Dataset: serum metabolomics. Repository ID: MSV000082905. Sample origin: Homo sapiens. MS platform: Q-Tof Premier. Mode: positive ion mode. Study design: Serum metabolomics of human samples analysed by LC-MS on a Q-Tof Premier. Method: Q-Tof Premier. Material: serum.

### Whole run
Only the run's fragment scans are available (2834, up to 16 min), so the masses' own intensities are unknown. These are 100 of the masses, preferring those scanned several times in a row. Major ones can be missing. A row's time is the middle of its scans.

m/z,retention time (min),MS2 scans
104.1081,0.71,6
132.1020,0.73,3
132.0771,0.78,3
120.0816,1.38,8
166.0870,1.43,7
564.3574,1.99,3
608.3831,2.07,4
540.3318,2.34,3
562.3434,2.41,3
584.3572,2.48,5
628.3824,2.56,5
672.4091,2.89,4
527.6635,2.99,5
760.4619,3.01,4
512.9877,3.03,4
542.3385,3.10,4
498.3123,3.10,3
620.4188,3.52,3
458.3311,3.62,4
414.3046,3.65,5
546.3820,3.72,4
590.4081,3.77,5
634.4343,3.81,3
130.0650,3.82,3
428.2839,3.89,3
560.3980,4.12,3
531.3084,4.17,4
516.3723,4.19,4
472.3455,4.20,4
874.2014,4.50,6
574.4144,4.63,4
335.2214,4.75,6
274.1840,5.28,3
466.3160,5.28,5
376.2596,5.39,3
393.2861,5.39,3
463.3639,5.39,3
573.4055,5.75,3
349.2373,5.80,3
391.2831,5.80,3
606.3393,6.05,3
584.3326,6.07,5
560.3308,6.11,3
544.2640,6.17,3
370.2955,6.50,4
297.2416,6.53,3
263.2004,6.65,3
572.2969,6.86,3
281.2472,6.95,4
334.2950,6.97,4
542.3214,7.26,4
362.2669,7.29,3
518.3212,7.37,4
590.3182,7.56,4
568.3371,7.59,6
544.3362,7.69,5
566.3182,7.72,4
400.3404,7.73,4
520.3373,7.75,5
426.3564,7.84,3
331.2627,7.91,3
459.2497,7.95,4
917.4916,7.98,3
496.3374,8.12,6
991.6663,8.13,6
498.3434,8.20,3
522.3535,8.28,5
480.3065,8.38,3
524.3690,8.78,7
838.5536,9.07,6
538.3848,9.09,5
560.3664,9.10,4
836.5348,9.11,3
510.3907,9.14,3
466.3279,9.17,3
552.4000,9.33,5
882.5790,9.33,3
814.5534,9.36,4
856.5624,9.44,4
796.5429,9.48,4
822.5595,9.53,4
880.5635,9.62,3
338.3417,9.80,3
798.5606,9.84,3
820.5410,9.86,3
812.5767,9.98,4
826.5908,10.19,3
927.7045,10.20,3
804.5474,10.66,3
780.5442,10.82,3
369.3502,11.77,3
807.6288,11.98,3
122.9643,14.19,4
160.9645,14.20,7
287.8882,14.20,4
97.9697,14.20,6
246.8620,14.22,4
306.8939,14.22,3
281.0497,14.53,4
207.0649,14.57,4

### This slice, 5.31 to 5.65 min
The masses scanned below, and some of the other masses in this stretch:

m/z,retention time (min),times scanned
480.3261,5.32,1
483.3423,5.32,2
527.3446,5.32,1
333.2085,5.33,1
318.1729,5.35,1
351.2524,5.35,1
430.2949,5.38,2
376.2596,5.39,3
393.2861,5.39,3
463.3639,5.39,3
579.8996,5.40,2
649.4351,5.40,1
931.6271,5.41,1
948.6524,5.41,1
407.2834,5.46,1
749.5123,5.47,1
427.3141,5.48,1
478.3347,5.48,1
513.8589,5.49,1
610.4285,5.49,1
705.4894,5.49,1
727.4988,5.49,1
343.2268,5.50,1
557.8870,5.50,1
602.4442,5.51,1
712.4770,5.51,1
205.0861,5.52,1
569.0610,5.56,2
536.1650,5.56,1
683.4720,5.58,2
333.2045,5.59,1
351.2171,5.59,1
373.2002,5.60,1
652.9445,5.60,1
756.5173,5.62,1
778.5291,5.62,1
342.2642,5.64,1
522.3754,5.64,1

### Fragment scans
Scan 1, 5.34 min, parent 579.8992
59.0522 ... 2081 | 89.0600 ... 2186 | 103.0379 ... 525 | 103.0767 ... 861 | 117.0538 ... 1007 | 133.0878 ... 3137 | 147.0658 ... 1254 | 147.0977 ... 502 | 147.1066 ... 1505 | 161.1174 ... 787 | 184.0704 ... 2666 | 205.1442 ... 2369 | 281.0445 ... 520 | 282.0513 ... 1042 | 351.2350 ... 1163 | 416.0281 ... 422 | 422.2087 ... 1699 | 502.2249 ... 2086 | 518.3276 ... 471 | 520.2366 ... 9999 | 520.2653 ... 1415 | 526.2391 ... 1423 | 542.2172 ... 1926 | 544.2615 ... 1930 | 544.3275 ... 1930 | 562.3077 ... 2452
Low-mass fragments fit 117.0538 C5H9O3+, 103.0767 C5H11O2+, 89.0600 C4H9O2+. Possible markers: 89.0600 (polyethylene glycol unit).

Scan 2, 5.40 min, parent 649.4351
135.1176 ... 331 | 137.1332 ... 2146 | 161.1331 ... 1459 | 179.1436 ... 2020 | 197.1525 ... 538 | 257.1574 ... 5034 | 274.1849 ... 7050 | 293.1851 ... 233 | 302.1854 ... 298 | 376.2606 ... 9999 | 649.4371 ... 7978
Low-mass fragments fit 161.1331 C12H17+, 137.1332 C10H17+.

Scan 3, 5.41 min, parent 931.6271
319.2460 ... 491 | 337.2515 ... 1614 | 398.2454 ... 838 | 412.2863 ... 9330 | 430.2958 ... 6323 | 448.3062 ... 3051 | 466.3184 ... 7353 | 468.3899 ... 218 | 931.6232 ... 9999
Composition C52H87N2O12+; not identified further. Confidence 1.00. Likely class: Steroids and steroid derivatives.
Peak formulas, by exact mass: m/z 319.2460 C24H31+; m/z 412.2863 C26H38NO3+; m/z 430.2958 C26H40NO4+; m/z 448.3062 C26H42NO5+; m/z 466.3184 C26H44NO6+; m/z 931.6232 C52H87N2O12+ precursor

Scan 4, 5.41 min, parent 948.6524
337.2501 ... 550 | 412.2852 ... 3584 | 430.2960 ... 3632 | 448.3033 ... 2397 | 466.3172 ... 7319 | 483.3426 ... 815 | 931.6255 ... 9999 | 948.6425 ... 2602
Tentatively glycocholic acid, CC(CCC(=O)NCC(=O)O)C1CCC2C3C(O)CC4CC(O)CCC4(C)C3CC(O)C12C (C26H43NO6, [2M+NH4]+). Confidence 0.66. Likely class: Steroids and steroid derivatives. Another ion of the same compound would help confirm this.
Peak formulas, by exact mass: m/z 337.2501 C19H33N2O3+; m/z 931.6255 C52H87N2O12+ (NH3 lost)

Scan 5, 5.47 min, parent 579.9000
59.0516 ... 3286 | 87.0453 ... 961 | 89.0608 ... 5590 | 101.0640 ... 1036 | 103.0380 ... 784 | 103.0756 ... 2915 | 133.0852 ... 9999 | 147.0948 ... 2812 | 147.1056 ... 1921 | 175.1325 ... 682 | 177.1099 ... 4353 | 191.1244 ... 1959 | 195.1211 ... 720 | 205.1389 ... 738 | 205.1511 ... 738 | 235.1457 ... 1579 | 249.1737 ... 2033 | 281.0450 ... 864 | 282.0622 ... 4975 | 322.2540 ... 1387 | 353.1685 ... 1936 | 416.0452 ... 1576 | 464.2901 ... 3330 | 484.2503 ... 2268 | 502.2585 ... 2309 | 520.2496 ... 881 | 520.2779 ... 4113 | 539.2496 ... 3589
Low-mass fragments fit 89.0608 C4H9O2+, 87.0453 C4H7O2+. Possible markers: 89.0608 (polyethylene glycol unit).

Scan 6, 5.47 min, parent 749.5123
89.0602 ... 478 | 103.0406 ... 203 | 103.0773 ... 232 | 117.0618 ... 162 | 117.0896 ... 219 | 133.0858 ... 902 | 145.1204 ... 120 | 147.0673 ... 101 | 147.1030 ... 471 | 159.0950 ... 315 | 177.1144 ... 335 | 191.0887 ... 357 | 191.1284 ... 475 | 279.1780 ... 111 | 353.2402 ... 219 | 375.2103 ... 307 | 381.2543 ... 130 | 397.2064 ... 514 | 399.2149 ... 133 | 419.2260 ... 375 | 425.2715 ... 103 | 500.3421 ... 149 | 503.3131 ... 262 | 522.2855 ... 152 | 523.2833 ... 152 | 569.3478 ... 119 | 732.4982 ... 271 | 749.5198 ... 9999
Low-mass fragments fit 89.0602 C4H9O2+. Possible markers: 89.0602 (polyethylene glycol unit).

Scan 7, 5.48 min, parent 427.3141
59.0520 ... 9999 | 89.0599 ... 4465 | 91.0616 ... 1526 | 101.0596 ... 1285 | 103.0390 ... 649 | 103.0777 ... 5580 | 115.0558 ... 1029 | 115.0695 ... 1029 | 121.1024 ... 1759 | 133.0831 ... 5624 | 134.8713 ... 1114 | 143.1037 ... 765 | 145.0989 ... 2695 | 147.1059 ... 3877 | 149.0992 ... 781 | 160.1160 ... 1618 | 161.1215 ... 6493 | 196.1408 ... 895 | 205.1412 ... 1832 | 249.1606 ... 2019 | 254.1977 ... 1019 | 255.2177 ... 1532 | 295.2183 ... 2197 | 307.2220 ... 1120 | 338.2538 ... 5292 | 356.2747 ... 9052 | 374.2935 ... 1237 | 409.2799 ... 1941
Low-mass fragments fit 121.1024 C9H13+, 115.0558 C9H7+, 103.0390 C4H7O3+, 89.0599 C4H9O2+. Possible markers: 89.0599 (polyethylene glycol unit).

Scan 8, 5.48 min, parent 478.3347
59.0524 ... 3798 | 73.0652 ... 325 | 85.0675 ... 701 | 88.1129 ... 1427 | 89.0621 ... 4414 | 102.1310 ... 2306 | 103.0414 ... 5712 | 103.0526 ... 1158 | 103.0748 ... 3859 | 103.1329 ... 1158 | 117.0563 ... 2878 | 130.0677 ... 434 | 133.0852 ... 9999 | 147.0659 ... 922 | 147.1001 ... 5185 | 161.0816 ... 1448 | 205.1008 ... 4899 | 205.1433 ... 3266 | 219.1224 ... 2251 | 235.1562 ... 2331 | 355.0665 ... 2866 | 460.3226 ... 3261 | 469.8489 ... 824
Best ion formula, uncertain: C24H48NO8+. Confidence 0.66.
Peak formulas, by exact mass: m/z 88.1129 C5H14N+; m/z 103.0748 C5H11O2+; m/z 117.0563 C5H9O3+; m/z 133.0852 C6H13O3+; m/z 147.0659 C6H11O4+; m/z 161.0816 C7H13O4+; m/z 205.1008 C16H13+; m/z 205.1433 C10H21O4+; m/z 219.1224 C10H19O5+; m/z 235.1562 C11H23O5+

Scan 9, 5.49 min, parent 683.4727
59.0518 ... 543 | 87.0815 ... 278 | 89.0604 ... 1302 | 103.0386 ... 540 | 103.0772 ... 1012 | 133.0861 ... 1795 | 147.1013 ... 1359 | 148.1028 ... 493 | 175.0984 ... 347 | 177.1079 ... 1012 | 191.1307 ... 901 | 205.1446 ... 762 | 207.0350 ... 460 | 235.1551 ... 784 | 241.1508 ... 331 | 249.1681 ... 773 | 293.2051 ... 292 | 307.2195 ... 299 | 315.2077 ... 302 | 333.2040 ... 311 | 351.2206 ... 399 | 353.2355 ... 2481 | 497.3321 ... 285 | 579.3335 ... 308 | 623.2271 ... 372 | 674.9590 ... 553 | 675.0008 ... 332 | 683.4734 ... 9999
Low-mass fragments fit 103.0772 C5H11O2+, 103.0386 C4H7O3+, 89.0604 C4H9O2+. Possible markers: 89.0604 (polyethylene glycol unit).

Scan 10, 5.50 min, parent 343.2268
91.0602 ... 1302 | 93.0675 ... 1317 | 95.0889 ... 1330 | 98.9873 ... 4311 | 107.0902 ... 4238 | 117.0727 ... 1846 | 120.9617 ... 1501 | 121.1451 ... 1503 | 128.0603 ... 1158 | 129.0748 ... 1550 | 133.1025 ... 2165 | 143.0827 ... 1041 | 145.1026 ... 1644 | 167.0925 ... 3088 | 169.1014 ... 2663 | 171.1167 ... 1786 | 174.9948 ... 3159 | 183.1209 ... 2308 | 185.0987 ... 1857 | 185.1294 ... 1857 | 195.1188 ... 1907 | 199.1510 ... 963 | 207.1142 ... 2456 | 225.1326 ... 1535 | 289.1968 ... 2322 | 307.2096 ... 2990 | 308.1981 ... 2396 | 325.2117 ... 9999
Best ion formula, uncertain: C22H31O3+. Some main peaks are unassigned, so the spectrum may be mixed.

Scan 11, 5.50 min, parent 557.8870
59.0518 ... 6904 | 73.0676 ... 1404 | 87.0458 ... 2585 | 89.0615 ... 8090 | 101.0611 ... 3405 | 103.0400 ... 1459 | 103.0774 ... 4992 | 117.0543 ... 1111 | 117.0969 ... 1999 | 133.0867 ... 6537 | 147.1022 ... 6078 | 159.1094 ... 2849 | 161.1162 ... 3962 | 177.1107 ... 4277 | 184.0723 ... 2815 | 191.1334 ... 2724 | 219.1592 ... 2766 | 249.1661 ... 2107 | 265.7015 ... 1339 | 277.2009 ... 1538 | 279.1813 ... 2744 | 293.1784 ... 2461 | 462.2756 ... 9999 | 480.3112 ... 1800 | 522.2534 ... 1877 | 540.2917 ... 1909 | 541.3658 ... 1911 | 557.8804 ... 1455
Low-mass fragments fit 117.0543 C5H9O3+, 103.0400 C4H7O3+, 101.0611 C5H9O2+, 89.0615 C4H9O2+, 87.0458 C4H7O2+. Possible markers: 89.0615 (polyethylene glycol unit).

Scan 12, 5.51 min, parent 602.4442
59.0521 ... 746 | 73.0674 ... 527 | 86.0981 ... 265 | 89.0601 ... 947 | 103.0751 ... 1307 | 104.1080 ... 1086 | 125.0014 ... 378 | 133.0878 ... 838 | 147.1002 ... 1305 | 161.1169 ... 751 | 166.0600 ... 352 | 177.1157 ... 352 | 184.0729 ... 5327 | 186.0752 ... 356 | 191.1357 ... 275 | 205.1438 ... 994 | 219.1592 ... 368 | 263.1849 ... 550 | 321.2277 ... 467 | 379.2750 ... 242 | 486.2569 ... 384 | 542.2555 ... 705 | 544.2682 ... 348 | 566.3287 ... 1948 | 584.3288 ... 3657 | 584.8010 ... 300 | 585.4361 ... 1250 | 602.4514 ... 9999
Low-mass fragments fit 104.1080 C5H14NO+, 89.0601 C4H9O2+. Possible markers: 104.1080 (choline), 89.0601 (polyethylene glycol unit).

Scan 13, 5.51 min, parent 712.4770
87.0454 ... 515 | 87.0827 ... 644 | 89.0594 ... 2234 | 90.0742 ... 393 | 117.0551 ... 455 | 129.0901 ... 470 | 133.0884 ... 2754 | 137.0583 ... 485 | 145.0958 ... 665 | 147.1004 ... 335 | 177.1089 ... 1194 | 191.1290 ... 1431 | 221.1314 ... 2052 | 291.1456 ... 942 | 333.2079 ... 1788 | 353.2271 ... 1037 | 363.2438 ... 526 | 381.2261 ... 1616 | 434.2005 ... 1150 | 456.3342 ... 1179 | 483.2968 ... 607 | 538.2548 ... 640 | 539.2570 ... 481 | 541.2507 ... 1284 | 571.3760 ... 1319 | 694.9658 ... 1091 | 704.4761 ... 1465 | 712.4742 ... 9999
Low-mass fragments fit 117.0551 C5H9O3+, 89.0594 C4H9O2+, 87.0454 C4H7O2+. Possible markers: 89.0594 (polyethylene glycol unit).

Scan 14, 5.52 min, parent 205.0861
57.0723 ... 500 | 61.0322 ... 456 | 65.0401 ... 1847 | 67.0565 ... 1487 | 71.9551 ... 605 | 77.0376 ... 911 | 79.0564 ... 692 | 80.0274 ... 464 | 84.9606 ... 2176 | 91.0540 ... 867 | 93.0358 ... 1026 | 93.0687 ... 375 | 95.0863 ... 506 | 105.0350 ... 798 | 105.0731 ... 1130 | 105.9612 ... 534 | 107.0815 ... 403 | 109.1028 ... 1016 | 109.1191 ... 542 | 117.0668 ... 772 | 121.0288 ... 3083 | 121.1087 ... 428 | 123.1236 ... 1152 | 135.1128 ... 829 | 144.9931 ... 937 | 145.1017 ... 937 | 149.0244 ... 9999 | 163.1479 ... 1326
C12H13O3+; most likely C12H12O3 as [M+H]+. No structure assigned. Confidence 0.75.
Candidates for C12H14O4 [M+H-H2O]+, with the chance of each: Monobutyl phthalate, CCCCOC(=O)c1ccccc1C(=O)O (0.15); not listed (0.85)
Peak formulas, by exact mass: m/z 65.0401 C5H5+; m/z 77.0376 C6H5+; m/z 91.0540 C7H7+; m/z 105.0350 C7H5O+; m/z 121.0288 C7H5O2+ (C5H8O lost); m/z 149.0244 C8H5O3+ (C4H8 lost)

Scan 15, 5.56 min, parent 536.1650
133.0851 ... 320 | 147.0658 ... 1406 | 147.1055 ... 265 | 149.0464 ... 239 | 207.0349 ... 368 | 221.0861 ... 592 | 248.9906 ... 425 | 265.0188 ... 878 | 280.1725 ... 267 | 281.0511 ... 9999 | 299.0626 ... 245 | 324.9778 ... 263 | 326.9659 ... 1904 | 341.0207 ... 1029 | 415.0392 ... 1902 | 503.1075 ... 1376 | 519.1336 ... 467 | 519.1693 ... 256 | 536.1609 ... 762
Likely siloxane background ion. Confidence 0.95.

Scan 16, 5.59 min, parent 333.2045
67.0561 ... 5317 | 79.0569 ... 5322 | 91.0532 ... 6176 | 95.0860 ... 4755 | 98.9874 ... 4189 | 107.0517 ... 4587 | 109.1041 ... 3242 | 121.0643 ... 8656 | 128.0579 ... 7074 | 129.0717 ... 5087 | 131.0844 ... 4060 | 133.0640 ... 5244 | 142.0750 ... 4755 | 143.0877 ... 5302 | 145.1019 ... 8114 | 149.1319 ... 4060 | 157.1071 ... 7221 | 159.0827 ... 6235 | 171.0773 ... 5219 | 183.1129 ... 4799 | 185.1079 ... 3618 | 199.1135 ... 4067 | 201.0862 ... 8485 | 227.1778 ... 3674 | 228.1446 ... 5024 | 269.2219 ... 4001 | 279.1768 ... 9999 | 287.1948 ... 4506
C20H29O4+; most likely C20H28O4 as [M+H]+. No structure assigned. Some main peaks are unassigned, so the spectrum may be mixed.

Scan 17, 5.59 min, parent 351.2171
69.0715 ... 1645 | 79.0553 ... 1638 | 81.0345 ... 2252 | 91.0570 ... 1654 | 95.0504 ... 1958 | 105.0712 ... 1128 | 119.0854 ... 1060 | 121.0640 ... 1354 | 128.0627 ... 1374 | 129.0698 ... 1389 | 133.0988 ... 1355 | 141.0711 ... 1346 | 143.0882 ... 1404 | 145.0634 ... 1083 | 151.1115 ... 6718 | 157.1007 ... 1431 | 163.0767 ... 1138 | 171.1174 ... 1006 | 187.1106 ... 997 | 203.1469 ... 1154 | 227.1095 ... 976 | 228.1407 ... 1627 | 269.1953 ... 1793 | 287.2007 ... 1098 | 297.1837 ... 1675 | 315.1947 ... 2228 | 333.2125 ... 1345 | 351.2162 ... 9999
C20H31O5+; most likely C20H30O5 as [M+H]+. No structure assigned. Confidence 0.74.
Peak formulas, by exact mass: m/z 69.0715 C5H9+; m/z 79.0553 C6H7+; m/z 81.0345 C5H5O+; m/z 95.0504 C6H7O+; m/z 105.0712 C8H9+; m/z 119.0854 C9H11+; m/z 121.0640 C8H9O+; m/z 129.0698 C10H9+; m/z 141.0711 C11H9+; m/z 151.1115 C10H15O+; m/z 157.1007 C12H13+; m/z 163.0767 C10H11O2+; m/z 171.1174 C13H15+; m/z 287.2007 C19H27O2+ (CH2O2 + H2O lost); m/z 315.1947 C20H27O3+ (2 H2O lost); m/z 351.2162 C20H31O5+ precursor

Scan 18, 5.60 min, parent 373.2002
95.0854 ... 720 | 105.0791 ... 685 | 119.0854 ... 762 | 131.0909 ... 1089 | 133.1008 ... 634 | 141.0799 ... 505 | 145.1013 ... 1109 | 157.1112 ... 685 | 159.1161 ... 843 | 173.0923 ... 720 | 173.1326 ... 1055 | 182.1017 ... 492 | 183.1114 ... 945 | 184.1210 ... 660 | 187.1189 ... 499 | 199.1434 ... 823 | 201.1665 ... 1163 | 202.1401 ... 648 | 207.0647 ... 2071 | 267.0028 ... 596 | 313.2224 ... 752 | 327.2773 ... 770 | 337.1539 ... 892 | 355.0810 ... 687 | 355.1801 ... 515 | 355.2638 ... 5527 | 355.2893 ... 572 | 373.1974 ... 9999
Appears at about the same time as scan 17, and together they fit one molecule, C20H30O5, as [M+H]+ there and [M+Na]+ here. That would make the ion C20H30NaO5+.

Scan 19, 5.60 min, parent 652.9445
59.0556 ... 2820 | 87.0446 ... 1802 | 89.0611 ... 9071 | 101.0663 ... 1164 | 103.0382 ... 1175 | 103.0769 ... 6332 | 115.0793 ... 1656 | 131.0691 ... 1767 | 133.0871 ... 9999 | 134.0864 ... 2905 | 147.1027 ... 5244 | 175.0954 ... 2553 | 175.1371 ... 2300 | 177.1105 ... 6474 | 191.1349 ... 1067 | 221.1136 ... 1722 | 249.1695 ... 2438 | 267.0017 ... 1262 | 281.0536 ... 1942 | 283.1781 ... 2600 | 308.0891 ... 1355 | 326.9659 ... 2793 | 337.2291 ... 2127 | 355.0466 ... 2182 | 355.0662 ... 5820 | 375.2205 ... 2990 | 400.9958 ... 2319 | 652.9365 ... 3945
Low-mass fragments fit 103.0769 C5H11O2+, 103.0382 C4H7O3+, 89.0611 C4H9O2+, 87.0446 C4H7O2+. Possible markers: 89.0611 (polyethylene glycol unit).

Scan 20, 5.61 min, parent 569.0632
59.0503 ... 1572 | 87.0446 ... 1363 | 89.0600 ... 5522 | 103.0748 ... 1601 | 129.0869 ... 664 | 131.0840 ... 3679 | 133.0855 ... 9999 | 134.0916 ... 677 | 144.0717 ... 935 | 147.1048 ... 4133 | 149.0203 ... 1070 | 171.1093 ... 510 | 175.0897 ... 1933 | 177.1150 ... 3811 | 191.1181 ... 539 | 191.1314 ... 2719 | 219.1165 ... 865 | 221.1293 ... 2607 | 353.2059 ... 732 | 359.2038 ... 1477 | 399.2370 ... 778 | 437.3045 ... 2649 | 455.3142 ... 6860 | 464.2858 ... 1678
Low-mass fragments fit 89.0600 C4H9O2+, 87.0446 C4H7O2+, 59.0503 C3H7O+. Possible markers: 89.0600 (polyethylene glycol unit).

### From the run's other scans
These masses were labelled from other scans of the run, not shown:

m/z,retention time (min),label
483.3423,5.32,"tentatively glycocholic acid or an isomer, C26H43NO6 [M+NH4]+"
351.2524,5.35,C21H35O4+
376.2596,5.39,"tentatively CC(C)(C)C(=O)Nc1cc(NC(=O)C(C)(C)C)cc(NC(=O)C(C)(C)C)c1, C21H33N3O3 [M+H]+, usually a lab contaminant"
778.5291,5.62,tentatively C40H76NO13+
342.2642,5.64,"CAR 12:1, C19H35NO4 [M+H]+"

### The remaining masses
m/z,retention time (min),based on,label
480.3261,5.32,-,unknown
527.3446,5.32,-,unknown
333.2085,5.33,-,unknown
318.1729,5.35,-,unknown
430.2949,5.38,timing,probably [M+H-2H2O]+ of the molecule that gives 483.3423 (tentatively glycocholic acid or an isomer)
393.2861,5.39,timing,"probably [M+NH4]+ of the molecule that gives 376.2596 (C21H33N3O3), usually a lab contaminant"
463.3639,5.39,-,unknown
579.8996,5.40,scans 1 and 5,unknown
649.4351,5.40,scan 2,unknown
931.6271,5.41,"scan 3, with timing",probably [2M+H]+ of the molecule that gives 948.6524 (tentatively glycocholic acid)
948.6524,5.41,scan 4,"tentatively glycocholic acid, C26H43NO6 [2M+NH4]+"
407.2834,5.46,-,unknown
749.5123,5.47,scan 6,unknown
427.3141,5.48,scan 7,unknown
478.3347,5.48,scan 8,tentatively C24H48NO8+
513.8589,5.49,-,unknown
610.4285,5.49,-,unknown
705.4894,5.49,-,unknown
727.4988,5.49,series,"likely a PEG-type polymer or detergent, one of a series 44.026 Da apart in neutral mass"
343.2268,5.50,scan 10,tentatively C22H31O3+ (the spectrum may be mixed)
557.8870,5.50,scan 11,unknown
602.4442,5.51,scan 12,unknown
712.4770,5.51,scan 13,unknown
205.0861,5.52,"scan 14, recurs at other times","probably C12H12O3 [M+H]+ (perhaps background, or a peak's tail)"
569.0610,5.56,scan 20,unknown
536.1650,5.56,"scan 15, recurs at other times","probably a siloxane background ion (perhaps background, or a peak's tail)"
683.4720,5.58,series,"likely a PEG-type polymer or detergent, one of a series 44.026 Da apart in neutral mass"
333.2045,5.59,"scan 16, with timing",probably [M+H-H2O]+ of the molecule that gives 351.2171 (C20H30O5)
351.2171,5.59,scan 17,probably C20H30O5 [M+H]+
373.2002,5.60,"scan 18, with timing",probably [M+Na]+ of the molecule that gives 351.2171 (C20H30O5)
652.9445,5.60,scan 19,unknown
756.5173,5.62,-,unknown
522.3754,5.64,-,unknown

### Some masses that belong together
- At 5.32 min, 2 masses probably come from one molecule, tentatively glycocholic acid or an isomer (C26H43NO6): 483.3423 [M+NH4]+ and 430.2949 [M+H-2H2O]+.
- At 5.39 min, 2 masses probably come from one molecule, tentatively CC(C)(C)C(=O)Nc1cc(NC(=O)C(C)(C)C)cc(NC(=O)C(C)(C)C)c1 (C21H33N3O3), usually a lab contaminant: 376.2596 [M+H]+ and 393.2861 [M+NH4]+.
- At 5.41 min, 2 masses probably come from one molecule, tentatively glycocholic acid (C26H43NO6): 948.6524 [2M+NH4]+ and 931.6271 [2M+H]+.
- At 5.59 min, 3 masses probably come from one molecule, C20H30O5: 351.2171 [M+H]+, 373.2002 [M+Na]+ and 333.2045 [M+H-H2O]+.